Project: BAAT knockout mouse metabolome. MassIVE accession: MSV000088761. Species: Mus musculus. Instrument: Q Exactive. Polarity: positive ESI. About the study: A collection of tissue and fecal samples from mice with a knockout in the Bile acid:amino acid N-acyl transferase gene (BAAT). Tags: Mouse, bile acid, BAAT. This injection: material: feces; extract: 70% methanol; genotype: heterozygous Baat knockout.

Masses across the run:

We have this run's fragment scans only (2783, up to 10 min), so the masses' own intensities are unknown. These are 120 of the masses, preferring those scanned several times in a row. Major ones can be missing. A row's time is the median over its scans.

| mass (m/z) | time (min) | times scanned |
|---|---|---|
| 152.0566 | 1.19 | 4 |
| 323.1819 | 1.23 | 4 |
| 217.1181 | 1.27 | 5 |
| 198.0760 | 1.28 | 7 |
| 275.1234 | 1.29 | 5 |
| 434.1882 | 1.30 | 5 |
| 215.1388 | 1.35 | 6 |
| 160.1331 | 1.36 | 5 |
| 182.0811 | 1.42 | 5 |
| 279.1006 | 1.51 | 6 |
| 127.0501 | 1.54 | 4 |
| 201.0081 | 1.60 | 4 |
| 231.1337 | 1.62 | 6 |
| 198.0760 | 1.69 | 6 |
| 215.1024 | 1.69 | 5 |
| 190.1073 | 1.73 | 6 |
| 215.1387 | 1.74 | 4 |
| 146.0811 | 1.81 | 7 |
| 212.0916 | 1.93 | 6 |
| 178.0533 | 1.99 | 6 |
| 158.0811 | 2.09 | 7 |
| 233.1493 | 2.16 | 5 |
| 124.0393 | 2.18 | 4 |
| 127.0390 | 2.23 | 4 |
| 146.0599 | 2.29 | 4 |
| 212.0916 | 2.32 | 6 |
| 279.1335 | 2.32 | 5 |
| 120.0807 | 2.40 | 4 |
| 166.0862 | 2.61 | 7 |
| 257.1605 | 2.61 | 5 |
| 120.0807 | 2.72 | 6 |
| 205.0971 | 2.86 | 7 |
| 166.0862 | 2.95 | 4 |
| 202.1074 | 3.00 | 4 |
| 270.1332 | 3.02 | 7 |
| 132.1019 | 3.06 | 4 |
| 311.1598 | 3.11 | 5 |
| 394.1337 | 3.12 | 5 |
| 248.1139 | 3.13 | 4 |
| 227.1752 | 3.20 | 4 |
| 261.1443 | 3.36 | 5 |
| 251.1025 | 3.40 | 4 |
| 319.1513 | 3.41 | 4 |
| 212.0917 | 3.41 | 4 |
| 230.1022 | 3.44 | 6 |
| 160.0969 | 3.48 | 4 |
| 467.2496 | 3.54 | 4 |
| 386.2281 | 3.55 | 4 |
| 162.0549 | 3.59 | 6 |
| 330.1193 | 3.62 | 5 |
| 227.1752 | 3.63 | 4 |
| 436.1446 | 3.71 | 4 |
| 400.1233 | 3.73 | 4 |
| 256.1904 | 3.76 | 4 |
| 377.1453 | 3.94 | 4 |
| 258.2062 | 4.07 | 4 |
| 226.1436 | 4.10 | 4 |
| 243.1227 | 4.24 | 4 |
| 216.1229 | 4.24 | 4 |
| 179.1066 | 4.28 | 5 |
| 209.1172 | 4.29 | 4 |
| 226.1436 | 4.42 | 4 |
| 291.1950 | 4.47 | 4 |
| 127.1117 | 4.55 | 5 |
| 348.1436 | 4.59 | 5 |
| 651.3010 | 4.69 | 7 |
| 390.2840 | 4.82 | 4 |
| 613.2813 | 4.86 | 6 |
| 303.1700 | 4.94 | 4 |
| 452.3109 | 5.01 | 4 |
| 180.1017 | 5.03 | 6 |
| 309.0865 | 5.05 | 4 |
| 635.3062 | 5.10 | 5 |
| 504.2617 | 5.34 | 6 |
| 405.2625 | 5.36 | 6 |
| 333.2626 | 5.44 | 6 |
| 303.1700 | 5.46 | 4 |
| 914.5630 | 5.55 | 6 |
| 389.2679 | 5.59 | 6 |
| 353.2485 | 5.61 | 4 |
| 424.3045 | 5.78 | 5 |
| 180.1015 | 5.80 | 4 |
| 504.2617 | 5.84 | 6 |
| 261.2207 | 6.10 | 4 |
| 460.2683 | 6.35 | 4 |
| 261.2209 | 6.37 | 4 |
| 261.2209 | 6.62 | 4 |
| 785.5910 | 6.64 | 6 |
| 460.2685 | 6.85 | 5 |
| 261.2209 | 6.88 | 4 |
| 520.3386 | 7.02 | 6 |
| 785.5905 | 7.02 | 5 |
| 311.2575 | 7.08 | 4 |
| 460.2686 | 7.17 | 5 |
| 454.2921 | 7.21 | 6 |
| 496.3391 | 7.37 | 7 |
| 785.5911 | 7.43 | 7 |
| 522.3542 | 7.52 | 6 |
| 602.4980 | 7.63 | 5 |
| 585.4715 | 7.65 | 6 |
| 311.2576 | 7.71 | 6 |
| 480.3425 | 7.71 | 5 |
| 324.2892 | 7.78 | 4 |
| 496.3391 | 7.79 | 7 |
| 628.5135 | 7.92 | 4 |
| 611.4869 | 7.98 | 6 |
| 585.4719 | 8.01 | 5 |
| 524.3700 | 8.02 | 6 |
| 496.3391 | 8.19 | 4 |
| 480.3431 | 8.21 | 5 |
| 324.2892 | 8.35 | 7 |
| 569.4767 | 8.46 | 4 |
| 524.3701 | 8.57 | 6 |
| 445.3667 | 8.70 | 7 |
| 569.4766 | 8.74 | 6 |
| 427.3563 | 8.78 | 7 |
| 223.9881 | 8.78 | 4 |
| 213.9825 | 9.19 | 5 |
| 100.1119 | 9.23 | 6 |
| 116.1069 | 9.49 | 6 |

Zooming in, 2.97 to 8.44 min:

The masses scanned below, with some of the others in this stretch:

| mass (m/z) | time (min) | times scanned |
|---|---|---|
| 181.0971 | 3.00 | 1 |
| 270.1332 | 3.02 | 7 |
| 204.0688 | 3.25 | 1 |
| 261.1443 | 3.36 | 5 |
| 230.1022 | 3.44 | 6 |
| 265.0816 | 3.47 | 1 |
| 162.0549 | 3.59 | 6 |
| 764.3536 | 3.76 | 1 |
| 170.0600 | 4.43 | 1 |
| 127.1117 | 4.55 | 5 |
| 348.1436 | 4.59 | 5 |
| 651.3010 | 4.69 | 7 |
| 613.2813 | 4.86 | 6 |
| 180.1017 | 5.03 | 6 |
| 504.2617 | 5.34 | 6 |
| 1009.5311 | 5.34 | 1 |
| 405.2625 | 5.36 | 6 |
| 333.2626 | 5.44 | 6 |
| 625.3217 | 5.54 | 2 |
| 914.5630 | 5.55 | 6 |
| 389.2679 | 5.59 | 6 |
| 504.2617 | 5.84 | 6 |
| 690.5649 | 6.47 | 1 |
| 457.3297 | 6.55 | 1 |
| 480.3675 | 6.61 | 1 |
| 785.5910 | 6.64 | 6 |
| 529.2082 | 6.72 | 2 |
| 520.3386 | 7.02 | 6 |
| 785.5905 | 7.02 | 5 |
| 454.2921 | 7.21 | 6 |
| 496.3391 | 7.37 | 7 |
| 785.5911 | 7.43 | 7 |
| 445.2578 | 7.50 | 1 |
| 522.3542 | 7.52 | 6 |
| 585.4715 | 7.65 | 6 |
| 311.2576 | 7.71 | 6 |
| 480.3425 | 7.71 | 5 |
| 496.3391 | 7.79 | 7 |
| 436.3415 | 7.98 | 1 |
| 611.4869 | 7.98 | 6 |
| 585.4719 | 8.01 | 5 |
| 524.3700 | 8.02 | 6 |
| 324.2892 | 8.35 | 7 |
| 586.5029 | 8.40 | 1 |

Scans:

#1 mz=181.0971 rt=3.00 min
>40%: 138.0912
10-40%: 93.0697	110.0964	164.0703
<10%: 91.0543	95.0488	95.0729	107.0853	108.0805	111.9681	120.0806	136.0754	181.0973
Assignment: The ion is C9H13N2O2+. Confidence 1.00.

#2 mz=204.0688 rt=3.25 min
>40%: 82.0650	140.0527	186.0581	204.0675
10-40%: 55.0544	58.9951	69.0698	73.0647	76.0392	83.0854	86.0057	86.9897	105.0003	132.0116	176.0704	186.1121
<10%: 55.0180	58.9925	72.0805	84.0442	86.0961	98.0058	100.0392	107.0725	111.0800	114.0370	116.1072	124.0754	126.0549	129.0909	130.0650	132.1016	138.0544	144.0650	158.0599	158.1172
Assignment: Tentative composition C8H14NO3S+. Confidence 0.88.

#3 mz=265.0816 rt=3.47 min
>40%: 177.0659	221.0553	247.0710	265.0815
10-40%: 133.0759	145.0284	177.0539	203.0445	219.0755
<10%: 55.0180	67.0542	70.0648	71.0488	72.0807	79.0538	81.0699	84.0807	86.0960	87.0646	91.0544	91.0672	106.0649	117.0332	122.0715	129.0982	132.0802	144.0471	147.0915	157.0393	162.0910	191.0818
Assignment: The ion is C12H13N2O5+. Confidence 1.00.

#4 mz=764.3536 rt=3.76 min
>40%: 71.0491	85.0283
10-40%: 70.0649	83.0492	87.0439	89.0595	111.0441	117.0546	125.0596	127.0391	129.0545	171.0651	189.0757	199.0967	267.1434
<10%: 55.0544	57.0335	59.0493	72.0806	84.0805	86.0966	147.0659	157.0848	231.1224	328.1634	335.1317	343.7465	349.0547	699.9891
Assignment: By mass alone: 129.0545 C6H9O3+, 117.0546 C5H9O3+, 111.0441 C6H7O2+, 85.0283 C4H5O2+, 71.0491 C4H7O+.

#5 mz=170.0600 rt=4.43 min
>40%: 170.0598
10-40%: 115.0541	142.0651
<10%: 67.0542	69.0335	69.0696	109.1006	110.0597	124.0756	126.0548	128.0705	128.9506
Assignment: The ion is C11H8NO+. Confidence 1.00.
Possible structures (probability):
2H-indeno[1,2-c]pyrrol-4-one, O=C1c2ccccc2-c2c[nH]cc21 as [M+H]+ 0.06
Indoleacrylic acid, O=C(O)C=Cc1c[nH]c2ccccc12 as [M+H-H2O]+ 0.05
other 0.89

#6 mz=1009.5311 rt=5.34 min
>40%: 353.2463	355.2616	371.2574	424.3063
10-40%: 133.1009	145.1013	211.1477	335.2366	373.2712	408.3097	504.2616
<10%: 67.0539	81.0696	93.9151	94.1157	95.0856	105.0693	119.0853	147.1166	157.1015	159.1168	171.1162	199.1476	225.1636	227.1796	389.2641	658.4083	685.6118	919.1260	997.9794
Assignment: Likely formula C22H40N4O7S ([2M+H]+, ion C44H81N8O14S2+). Another ion of the same compound would help confirm this. Confidence 0.79.

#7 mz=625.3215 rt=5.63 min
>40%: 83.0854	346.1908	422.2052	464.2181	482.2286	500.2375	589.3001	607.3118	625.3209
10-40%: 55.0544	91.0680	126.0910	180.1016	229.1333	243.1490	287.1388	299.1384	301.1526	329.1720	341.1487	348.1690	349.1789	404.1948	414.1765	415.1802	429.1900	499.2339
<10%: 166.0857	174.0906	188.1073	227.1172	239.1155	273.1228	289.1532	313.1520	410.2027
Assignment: Likely formula C33H44N4O8 ([M+H]+, ion C33H45N4O8+). Confidence 0.94.

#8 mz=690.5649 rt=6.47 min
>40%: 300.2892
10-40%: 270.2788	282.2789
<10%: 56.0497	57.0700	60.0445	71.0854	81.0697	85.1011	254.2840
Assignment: Candidate ion formulas, none certain: C42H76NO6+ 0.88. By mass alone: 60.0445 C2H6NO+, 57.0700 C4H9+, 56.0497 C3H6N+.

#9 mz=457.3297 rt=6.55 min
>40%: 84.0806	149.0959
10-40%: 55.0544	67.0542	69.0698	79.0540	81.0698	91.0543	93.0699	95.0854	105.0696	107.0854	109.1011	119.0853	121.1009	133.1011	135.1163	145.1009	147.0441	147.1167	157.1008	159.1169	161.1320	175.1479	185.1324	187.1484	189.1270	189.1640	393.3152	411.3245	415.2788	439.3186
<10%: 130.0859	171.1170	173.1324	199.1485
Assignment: Neutral losses: H2O to 439.3186, CH2O2 to 411.3245, CH2O2 + H2O to 393.3152. By mass alone: 149.0959 C10H13O+, 119.0853 C9H11+, 95.0854 C7H11+, 84.0806 C5H10N+, 81.0698 C6H9+. Possible markers: 84.0806 (lysine or pipecolate immonium).

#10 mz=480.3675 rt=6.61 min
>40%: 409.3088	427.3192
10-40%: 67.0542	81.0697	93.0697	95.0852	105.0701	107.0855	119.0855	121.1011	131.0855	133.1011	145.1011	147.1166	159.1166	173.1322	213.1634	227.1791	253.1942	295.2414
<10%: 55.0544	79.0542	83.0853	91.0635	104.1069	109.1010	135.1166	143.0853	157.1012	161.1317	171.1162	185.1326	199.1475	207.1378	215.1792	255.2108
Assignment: The ion is C28H50NO5+. Confidence 0.99.

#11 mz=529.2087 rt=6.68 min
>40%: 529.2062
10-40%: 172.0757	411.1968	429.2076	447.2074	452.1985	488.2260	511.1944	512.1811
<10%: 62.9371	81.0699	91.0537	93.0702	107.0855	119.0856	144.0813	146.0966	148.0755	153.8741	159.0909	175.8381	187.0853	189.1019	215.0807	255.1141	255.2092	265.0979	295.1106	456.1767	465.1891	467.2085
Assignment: Tentative composition C29H29N4O6+. This scan alone may not settle the call. Confidence 0.73.

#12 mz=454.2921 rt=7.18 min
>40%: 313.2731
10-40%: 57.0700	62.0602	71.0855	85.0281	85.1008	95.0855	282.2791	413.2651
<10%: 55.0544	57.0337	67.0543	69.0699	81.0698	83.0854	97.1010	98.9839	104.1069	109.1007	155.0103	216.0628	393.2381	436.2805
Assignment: The ion is C21H45NO7P+. Confidence 1.00.

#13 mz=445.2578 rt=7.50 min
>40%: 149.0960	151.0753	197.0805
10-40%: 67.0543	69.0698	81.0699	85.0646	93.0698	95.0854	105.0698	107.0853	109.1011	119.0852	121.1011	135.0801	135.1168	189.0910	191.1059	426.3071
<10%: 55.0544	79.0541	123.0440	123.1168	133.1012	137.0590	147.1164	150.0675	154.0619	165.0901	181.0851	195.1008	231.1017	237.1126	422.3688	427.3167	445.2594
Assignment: The ion is C26H37O6+. Confidence 0.96.

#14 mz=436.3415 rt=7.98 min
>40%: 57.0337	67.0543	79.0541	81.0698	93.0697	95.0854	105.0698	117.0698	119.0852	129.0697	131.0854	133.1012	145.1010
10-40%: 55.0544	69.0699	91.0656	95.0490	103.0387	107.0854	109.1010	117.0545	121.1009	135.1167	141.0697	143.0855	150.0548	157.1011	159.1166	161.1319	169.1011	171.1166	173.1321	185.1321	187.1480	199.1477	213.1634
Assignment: A weak lead: MG 23:5, C26H42O4, [M+NH4]+. Confidence 0.63.

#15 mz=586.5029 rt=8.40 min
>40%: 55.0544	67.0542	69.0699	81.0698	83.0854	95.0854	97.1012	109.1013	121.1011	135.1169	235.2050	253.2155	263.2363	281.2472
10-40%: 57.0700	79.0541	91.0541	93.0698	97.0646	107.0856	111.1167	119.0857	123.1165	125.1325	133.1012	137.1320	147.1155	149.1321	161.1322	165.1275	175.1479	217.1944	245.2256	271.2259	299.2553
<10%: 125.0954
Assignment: Likely formula C34H64O6 ([M+NH4]+, ion C34H68NO6+). Confidence 0.85.

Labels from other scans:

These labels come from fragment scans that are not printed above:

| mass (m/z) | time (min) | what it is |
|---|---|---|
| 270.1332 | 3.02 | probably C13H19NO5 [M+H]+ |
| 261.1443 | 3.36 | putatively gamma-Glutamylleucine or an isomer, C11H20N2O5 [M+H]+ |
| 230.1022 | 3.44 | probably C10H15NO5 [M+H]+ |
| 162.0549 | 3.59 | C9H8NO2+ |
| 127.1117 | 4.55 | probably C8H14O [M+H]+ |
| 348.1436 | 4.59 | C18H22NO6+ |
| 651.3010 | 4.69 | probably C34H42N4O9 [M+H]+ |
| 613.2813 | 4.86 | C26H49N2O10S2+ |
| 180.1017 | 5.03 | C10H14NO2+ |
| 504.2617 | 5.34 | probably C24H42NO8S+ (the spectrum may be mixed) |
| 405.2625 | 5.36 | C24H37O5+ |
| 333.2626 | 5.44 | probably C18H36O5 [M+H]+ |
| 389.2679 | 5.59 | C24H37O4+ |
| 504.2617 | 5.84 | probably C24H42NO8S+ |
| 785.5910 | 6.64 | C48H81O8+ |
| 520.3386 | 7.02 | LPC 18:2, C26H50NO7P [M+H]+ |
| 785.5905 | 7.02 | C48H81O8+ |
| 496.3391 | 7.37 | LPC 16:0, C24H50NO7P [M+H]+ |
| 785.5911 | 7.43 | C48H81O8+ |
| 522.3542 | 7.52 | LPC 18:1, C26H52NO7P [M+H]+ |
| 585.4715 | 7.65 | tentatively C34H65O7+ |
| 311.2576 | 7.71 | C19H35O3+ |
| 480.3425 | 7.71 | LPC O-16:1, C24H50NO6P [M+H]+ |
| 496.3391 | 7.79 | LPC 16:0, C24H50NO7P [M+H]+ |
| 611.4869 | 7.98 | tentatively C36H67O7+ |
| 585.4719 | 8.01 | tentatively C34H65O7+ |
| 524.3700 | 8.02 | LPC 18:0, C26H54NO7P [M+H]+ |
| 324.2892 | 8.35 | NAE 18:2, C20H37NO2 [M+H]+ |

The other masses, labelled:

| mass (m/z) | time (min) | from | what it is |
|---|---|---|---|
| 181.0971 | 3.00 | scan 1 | C9H13N2O2+ |
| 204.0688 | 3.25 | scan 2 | tentatively C8H14NO3S+ |
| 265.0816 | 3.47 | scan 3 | C12H13N2O5+ |
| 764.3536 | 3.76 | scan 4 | unlabelled |
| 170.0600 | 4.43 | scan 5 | C11H8NO+ |
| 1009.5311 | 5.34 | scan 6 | probably C22H40N4O7S [2M+H]+ |
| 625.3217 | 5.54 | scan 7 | probably C33H44N4O8 [M+H]+ |
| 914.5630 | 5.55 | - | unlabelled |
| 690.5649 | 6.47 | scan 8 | unlabelled |
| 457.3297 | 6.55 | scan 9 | unlabelled |
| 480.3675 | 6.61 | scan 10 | C28H50NO5+ |
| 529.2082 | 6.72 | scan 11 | tentatively C29H29N4O6+ |
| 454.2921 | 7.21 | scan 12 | C21H45NO7P+ |
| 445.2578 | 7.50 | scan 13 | C26H37O6+ |
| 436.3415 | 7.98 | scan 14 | tentatively MG 23:5, C26H42O4 [M+NH4]+ |
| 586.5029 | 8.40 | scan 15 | probably C34H64O6 [M+NH4]+ |